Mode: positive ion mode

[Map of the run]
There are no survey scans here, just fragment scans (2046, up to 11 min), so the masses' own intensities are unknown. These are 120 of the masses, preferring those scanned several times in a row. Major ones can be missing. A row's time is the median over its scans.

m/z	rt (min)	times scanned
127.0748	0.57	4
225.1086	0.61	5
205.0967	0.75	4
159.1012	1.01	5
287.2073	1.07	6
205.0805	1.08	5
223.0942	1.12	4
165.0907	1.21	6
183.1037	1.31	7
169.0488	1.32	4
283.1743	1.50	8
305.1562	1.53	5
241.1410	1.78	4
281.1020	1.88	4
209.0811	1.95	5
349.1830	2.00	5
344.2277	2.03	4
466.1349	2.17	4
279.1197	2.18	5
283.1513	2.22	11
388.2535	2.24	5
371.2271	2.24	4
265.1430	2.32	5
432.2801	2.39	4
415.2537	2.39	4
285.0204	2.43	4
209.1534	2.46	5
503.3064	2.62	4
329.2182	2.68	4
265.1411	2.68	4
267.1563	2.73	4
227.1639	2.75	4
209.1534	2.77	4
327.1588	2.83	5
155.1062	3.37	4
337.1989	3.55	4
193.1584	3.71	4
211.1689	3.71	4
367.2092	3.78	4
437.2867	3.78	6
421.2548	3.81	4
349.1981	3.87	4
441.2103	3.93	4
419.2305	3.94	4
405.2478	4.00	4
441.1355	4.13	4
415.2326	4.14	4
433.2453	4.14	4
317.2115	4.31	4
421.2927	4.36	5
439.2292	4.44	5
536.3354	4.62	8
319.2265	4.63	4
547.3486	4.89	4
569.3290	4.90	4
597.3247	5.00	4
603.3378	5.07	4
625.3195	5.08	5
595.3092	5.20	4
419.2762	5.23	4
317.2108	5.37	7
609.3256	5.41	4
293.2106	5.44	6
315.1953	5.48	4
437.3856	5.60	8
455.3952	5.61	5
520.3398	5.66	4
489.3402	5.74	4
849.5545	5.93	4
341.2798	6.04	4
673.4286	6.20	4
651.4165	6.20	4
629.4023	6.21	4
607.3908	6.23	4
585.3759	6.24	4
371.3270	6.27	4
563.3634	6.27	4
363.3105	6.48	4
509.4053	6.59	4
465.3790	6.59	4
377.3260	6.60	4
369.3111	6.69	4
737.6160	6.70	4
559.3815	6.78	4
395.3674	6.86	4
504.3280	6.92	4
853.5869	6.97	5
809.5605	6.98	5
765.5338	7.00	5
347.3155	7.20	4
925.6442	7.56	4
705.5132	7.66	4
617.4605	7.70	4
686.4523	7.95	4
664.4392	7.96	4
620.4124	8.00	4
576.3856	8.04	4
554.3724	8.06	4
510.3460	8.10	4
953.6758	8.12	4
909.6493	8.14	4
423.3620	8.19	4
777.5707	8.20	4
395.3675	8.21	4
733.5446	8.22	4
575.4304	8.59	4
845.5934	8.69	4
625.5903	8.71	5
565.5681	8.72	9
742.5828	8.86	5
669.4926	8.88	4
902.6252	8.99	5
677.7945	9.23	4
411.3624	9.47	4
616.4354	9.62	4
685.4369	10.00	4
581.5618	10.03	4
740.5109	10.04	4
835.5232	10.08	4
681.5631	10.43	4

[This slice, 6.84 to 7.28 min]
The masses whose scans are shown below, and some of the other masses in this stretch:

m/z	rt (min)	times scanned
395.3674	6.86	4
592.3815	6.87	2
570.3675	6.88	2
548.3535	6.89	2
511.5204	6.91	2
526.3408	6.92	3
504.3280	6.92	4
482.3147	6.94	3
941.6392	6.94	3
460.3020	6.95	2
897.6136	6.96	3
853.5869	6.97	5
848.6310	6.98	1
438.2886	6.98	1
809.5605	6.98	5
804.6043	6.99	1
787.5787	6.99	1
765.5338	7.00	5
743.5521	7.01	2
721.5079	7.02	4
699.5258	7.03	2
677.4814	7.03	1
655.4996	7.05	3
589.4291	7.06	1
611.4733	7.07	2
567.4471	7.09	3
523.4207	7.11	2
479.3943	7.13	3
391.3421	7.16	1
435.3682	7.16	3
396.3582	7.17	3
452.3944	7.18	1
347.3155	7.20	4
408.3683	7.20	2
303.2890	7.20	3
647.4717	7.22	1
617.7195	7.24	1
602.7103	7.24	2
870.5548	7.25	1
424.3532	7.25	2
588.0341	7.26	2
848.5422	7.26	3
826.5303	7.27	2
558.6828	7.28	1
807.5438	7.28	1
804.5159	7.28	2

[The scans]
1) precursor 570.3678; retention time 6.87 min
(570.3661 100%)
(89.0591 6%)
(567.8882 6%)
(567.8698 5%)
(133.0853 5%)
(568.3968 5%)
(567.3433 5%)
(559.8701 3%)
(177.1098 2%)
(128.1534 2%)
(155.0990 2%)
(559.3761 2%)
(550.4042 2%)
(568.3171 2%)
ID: Fragments with one fitting formula: 89.0591 C4H9O2+. Formula: undetermined. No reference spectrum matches.

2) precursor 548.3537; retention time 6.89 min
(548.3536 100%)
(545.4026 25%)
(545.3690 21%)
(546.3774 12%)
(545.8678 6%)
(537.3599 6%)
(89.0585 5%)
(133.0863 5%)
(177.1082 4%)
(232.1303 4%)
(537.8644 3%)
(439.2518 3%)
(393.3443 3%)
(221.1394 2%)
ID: Fragments with one fitting formula: 133.0863 C6H13O3+. Formula: undetermined. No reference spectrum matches.

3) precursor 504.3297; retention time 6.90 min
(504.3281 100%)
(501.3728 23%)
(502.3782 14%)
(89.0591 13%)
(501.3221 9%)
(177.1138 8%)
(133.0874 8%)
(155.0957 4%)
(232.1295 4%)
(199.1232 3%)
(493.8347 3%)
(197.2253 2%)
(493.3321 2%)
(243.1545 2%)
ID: Fragments with one fitting formula: 89.0591 C4H9O2+. Formula: undetermined. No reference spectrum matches.

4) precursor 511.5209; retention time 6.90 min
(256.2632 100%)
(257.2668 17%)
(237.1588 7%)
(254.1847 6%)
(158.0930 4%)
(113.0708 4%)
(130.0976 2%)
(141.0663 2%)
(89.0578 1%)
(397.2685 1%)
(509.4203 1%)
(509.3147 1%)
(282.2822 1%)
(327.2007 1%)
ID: Possibly a dimer of the ion at 256.2632. Ranked ion formulas (unconfirmed): C32H67N2O2+, score 0.50. The first would be C32H66N2O2 as [M+H]+. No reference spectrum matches.

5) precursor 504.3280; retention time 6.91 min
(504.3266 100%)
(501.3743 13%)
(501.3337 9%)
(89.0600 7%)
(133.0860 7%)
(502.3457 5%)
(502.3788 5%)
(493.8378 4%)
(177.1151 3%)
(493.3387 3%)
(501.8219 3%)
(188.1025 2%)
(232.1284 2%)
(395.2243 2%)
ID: Fragments with one fitting formula: 133.0860 C6H13O3+, 89.0600 C4H9O2+. Formula: undetermined. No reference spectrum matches.

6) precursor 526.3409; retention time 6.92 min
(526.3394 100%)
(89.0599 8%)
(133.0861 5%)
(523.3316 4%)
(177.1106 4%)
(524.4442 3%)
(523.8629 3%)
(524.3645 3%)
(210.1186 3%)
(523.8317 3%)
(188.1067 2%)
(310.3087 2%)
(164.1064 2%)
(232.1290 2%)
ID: Fragments with one fitting formula: 133.0861 C6H13O3+, 89.0599 C4H9O2+. Formula: undetermined. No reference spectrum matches.

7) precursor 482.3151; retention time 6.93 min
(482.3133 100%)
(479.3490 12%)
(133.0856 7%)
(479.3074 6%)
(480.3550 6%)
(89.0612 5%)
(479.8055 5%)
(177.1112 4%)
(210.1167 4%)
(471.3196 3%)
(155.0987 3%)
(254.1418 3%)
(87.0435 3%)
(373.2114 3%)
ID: Fragments with one fitting formula: 133.0856 C6H13O3+, 87.0435 C4H7O2+. Formula: undetermined. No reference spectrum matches.

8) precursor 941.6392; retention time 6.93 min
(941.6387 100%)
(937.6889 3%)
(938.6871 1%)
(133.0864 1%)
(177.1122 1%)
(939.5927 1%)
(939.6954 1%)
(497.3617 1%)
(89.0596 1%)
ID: Fragments with one fitting formula: 133.0864 C6H13O3+, 89.0596 C4H9O2+. Formula: undetermined. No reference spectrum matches.

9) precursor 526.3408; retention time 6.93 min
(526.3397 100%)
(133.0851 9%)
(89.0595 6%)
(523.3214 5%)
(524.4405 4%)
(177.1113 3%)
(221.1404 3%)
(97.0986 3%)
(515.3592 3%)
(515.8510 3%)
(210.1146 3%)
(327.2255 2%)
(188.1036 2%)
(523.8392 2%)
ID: Fragments with one fitting formula: 89.0595 C4H9O2+. Formula: undetermined. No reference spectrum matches.

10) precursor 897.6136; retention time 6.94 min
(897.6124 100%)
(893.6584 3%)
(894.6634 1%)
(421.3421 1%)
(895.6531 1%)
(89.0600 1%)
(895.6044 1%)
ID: Ion formula probably C44H90NaO16+. This ion alone may not settle the call.

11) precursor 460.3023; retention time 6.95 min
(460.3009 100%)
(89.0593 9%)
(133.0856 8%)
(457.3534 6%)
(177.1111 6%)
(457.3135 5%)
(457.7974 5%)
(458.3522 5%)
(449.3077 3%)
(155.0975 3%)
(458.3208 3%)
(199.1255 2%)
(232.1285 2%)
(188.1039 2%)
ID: Fragments with one fitting formula: 133.0856 C6H13O3+, 89.0593 C4H9O2+. Formula: undetermined. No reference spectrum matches.

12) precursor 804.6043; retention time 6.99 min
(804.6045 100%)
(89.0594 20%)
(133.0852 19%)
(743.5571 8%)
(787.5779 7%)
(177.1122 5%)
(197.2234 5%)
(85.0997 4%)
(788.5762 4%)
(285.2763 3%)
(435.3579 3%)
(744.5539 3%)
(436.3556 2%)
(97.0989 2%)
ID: Ion C40H86NO14+, likely [M+NH4]+ of C40H82O14; structure open. This scan alone may not settle the call.
Chance of each structure for C40H82O14 [M+NH4]+: CCCCCCCCCCCCCCOCCOCCOCCOCCOCCOCCOCCOCCOCCOCCOCCOCCOCCO: 0.23; other: 0.77
Assigned peaks: 89.0594 C4H9O2+; 133.0852 C6H13O3+; 177.1122 C8H17O4+; 436.3556 C30H46NO+; 787.5779 C40H83O14+ (NH3 lost); 804.6045 C40H86NO14+ precursor

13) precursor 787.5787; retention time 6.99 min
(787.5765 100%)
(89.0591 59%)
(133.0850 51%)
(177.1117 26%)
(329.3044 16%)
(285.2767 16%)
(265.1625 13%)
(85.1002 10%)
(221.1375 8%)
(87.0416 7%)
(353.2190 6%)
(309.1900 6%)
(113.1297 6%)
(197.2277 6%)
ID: Appears at about the same time as scan 12, and together they fit one molecule, C40H82O14, as [M+NH4]+ there and [M+H]+ here. The ion is then C40H83O14+.
Chance of each structure for C40H82O14 [M+H]+: CCCCCCCCCCCCCCOCCOCCOCCOCCOCCOCCOCCOCCOCCOCCOCCOCCOCCO: 0.35; other: 0.65
Assigned peaks: 85.1002 C6H13+; 89.0591 C4H9O2+; 133.0850 C6H13O3+; 177.1117 C8H17O4+; 221.1375 C10H21O5+; 309.1900 C14H29O7+; 329.3044 C20H41O3+; 787.5765 C40H83O14+ precursor

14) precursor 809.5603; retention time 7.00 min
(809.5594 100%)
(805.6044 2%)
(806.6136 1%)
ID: Elutes with scan 12, and the two masses fit one molecule, C40H82O14, as [M+NH4]+ there and [M+Na]+ here. So this ion is probably C40H82NaO14+.

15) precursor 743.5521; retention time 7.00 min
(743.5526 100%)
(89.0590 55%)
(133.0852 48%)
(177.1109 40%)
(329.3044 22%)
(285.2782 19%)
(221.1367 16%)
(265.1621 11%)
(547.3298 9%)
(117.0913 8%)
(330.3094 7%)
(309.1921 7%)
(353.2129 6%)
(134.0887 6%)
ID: Ion C38H79O13+, likely [M+H]+ of C38H78O13; structure open.
Chance of each structure for C38H78O13 [M+H]+: CCCCCCCCCCCCCCOCCOCCOCCOCCOCCOCCOCCOCCOCCOCCOCCOCCO: 0.46; other: 0.54
Assigned peaks: 89.0590 C4H9O2+; 117.0913 C6H13O2+; 133.0852 C6H13O3+; 177.1109 C8H17O4+; 285.2782 C18H37O2+; 329.3044 C20H41O3+; 547.3298 C24H51O13+ (C14H28 lost); 743.5526 C38H79O13+ precursor

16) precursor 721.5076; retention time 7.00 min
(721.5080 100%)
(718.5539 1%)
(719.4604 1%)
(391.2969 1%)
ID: Ion formula probably C36H74NaO12+. This ion alone may not settle the call.

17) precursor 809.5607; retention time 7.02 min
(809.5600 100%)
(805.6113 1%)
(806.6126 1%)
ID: Elutes with scan 12, and together they fit one molecule, C40H82O14, as [M+NH4]+ there and [M+Na]+ here. That would make the ion C40H82NaO14+.

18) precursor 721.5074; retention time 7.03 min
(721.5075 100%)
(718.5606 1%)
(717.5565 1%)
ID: The ion is C36H74NaO12+. This ion alone may not settle the call.

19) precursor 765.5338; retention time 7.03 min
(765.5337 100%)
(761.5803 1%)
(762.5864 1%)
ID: Elutes with scan 15, and together they fit one molecule, C38H78O13, as [M+H]+ there and [M+Na]+ here. That would make the ion C38H78NaO13+.

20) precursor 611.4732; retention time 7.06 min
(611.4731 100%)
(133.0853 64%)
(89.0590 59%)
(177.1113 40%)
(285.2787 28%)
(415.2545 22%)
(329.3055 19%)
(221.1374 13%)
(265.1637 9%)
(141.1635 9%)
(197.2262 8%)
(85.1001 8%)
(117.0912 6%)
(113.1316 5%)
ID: Likely CCCCCCCCCCCCCCOCCOCCOCCOCCOCCOCCOCCOCCOCCO or a close isomer (C32H66O10, [M+H]+). Class: Organooxygen compounds.
Assigned peaks: 85.1001 C6H13+; 89.0590 C4H9O2+; 113.1316 C8H17+; 117.0912 C6H13O2+; 133.0853 C6H13O3+; 141.1635 C10H21+; 177.1113 C8H17O4+; 197.2262 C14H29+; 221.1374 C10H21O5+; 265.1637 C12H25O6+; 285.2787 C18H37O2+; 329.3055 C20H41O3+; 415.2545 C18H39O10+ (C14H28 lost); 611.4731 C32H67O10+ precursor

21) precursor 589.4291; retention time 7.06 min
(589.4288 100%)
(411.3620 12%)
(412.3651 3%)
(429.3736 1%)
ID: Ion formula probably C30H62NaO9+. This ion alone may not settle the call.

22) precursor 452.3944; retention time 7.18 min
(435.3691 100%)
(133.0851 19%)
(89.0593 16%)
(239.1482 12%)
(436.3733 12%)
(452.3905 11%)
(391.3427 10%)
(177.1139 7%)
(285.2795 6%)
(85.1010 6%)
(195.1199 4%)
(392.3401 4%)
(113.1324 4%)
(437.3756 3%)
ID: Tentatively CCCCCCCCCCCCCCOCCOCCOCCOCCOCCO or a related isomer (C24H50O6, [M+NH4]+). Class: Organooxygen compounds.
Assigned peaks: 85.1010 C6H13+; 239.1482 C10H23O6+; 391.3427 C22H47O5+ (C2H7NO lost); 435.3691 C24H51O6+ (NH3 lost); 452.3905 C24H54NO6+ precursor

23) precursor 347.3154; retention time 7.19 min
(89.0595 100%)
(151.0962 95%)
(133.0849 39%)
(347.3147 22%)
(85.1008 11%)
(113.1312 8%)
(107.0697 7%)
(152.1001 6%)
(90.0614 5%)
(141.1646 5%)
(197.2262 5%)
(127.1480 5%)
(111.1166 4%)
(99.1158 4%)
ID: Likely 2-[2-(2-tetradecoxyethoxy)ethoxy]ethanol, CCCCCCCCCCCCCCOCCOCCOCCO or a close isomer (C20H42O4, [M+H]+). Class: Organooxygen compounds.
Assigned peaks: 85.1008 C6H13+; 107.0697 C4H11O3+; 111.1166 C8H15+; 127.1480 C9H19+; 151.0962 C6H15O4+ (C14H28 lost); 197.2262 C14H29+ (C6H14O4 lost); 347.3147 C20H43O4+ precursor

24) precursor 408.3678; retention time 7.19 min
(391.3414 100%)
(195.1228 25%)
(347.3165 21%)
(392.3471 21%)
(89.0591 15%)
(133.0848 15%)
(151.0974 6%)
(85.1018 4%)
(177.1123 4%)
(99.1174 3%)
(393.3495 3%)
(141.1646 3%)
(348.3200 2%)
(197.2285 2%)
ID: Tentatively 2-[2-[2-(2-tetradecoxyethoxy)ethoxy]ethoxy]ethanol, CCCCCCCCCCCCCCOCCOCCOCCOCCO or a related isomer (C22H46O5, [M+NH4]+). Class: Organooxygen compounds.
Assigned peaks: 85.1018 C6H13+; 195.1228 C8H19O5+; 347.3165 C20H43O4+ (C2H7NO lost); 391.3414 C22H47O5+ (NH3 lost)

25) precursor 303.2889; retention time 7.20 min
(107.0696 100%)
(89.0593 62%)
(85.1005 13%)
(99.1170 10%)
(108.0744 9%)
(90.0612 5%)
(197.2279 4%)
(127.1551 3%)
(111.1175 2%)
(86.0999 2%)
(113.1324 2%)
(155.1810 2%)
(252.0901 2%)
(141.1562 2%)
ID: Tentatively 2-(2-tetradecoxyethoxy)ethanol, CCCCCCCCCCCCCCOCCOCCO or a related isomer (C18H38O3, [M+H]+).
Assigned peaks: 85.1005 C6H13+; 99.1170 C7H15+; 107.0696 C4H11O3+ (C14H28 lost)

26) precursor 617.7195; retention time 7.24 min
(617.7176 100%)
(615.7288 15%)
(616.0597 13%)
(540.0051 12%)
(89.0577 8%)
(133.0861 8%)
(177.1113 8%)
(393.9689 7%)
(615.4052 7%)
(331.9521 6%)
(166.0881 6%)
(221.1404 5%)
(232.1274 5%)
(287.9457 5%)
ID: Likely inorganic or metal-containing ion. This scan alone may not settle the call.

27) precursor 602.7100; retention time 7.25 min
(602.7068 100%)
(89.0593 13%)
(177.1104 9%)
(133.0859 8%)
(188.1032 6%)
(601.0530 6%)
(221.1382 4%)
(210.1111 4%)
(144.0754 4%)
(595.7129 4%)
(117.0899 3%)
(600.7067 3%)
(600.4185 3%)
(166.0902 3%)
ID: Fragments with one fitting formula: 133.0859 C6H13O3+, 89.0593 C4H9O2+. Formula: undetermined. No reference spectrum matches.

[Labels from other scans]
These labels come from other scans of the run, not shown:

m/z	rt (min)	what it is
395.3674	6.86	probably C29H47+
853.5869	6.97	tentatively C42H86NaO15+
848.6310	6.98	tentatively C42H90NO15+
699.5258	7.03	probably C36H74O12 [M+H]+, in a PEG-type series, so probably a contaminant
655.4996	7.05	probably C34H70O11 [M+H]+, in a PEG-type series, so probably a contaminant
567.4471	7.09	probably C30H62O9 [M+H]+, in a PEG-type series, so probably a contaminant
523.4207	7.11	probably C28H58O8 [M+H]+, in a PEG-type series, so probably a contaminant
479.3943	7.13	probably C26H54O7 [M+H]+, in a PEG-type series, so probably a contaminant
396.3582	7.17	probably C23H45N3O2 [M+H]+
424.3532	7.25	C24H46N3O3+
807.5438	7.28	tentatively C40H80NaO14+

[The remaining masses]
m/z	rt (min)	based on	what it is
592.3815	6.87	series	likely an ethoxylated polymer, in a series 44.026 Da apart in neutral mass
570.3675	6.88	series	likely an ethoxylated polymer, in a series 44.026 Da apart in neutral mass
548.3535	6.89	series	likely an ethoxylated polymer, in a series 44.026 Da apart in neutral mass
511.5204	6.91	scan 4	unknown
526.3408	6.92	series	likely an ethoxylated polymer, in a series 44.026 Da apart in neutral mass
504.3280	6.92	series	likely an ethoxylated polymer, in a series 44.026 Da apart in neutral mass
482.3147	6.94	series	likely an ethoxylated polymer, in a series 44.026 Da apart in neutral mass
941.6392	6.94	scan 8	unknown
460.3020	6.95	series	likely an ethoxylated polymer, in a series 44.026 Da apart in neutral mass
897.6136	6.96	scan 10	tentatively C44H90NaO16+
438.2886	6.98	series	likely an ethoxylated polymer, in a series 44.026 Da apart in neutral mass
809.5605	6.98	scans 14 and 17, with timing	probably [M+Na]+ of the molecule that gives 787.5787 (C40H82O14), in a PEG-type series, so probably a contaminant
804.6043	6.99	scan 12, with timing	probably [M+NH4]+ of the molecule that gives 787.5787 (C40H82O14), in a PEG-type series, so probably a contaminant
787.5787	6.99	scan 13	probably C40H82O14 [M+H]+, in a PEG-type series, so probably a contaminant
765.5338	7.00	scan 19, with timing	probably [M+Na]+ of the molecule that gives 743.5521 (C38H78O13), in a PEG-type series, so probably a contaminant
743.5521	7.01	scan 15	probably C38H78O13 [M+H]+, in a PEG-type series, so probably a contaminant
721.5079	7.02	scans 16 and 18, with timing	probably [M+Na]+ of the molecule that gives 699.5258 (C36H74O12), in a PEG-type series, so probably a contaminant
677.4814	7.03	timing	probably [M+Na]+ of the molecule that gives 655.4996 (C34H70O11), in a PEG-type series, so probably a contaminant
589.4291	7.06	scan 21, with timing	probably [M+Na]+ of the molecule that gives 567.4471 (C30H62O9), in a PEG-type series, so probably a contaminant
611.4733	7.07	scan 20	likely CCCCCCCCCCCCCCOCCOCCOCCOCCOCCOCCOCCOCCOCCO or an isomer, C32H66O10 [M+H]+, usually a lab contaminant
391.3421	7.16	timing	probably [M+H]+ of the molecule that gives 408.3683 (C22H46O5), usually a lab contaminant
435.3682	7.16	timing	probably [M+H]+ of the molecule that gives 452.3944 (tentatively CCCCCCCCCCCCCCOCCOCCOCCOCCOCCO or an isomer), usually a lab contaminant
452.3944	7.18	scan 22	tentatively CCCCCCCCCCCCCCOCCOCCOCCOCCOCCO or an isomer, C24H50O6 [M+NH4]+, usually a lab contaminant
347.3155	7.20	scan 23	likely 2-[2-(2-tetradecoxyethoxy)ethoxy]ethanol or an isomer, C20H42O4 [M+H]+, usually a lab contaminant
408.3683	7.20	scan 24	tentatively 2-[2-[2-(2-tetradecoxyethoxy)ethoxy]ethoxy]ethanol or an isomer, C22H46O5 [M+NH4]+, usually a lab contaminant
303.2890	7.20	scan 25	tentatively 2-(2-tetradecoxyethoxy)ethanol or an isomer, C18H38O3 [M+H]+, usually a lab contaminant
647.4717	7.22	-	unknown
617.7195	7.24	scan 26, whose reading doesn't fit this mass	unknown
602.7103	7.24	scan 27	unknown
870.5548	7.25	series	likely an ethoxylated polymer, in a series 44.026 Da apart in neutral mass
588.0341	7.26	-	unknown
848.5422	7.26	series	likely an ethoxylated polymer, in a series 44.026 Da apart in neutral mass
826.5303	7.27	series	likely an ethoxylated polymer, in a series 44.026 Da apart in neutral mass
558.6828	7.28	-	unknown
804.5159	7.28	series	likely an ethoxylated polymer, in a series 44.026 Da apart in neutral mass

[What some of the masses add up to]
- At 6.99 min, 3 masses probably come from one molecule, C40H82O14, in a PEG-type series, so probably a contaminant: 787.5787 [M+H]+, 809.5605 [M+Na]+ and 804.6043 [M+NH4]+.
- At 7.01 min, 2 masses probably come from one molecule, C38H78O13, in a PEG-type series, so probably a contaminant: 743.5521 [M+H]+ and 765.5338 [M+Na]+.
- At 7.03 min, 2 masses probably come from one molecule, C36H74O12, in a PEG-type series, so probably a contaminant: 699.5258 [M+H]+ and 721.5079 [M+Na]+.
- At 7.05 min, 2 masses probably come from one molecule, C34H70O11, in a PEG-type series, so probably a contaminant: 655.4996 [M+H]+ and 677.4814 [M+Na]+.
- At 7.09 min, 2 masses probably come from one molecule, C30H62O9, in a PEG-type series, so probably a contaminant: 567.4471 [M+H]+ and 589.4291 [M+Na]+.
- At 7.18 min, 2 masses probably come from one molecule, tentatively CCCCCCCCCCCCCCOCCOCCOCCOCCOCCO or an isomer (C24H50O6), usually a lab contaminant: 452.3944 [M+NH4]+ and 435.3682 [M+H]+.
- At 7.20 min, 2 masses probably come from one molecule, tentatively 2-[2-[2-(2-tetradecoxyethoxy)ethoxy]ethoxy]ethanol or an isomer (C22H46O5), usually a lab contaminant: 408.3683 [M+NH4]+ and 391.3421 [M+H]+.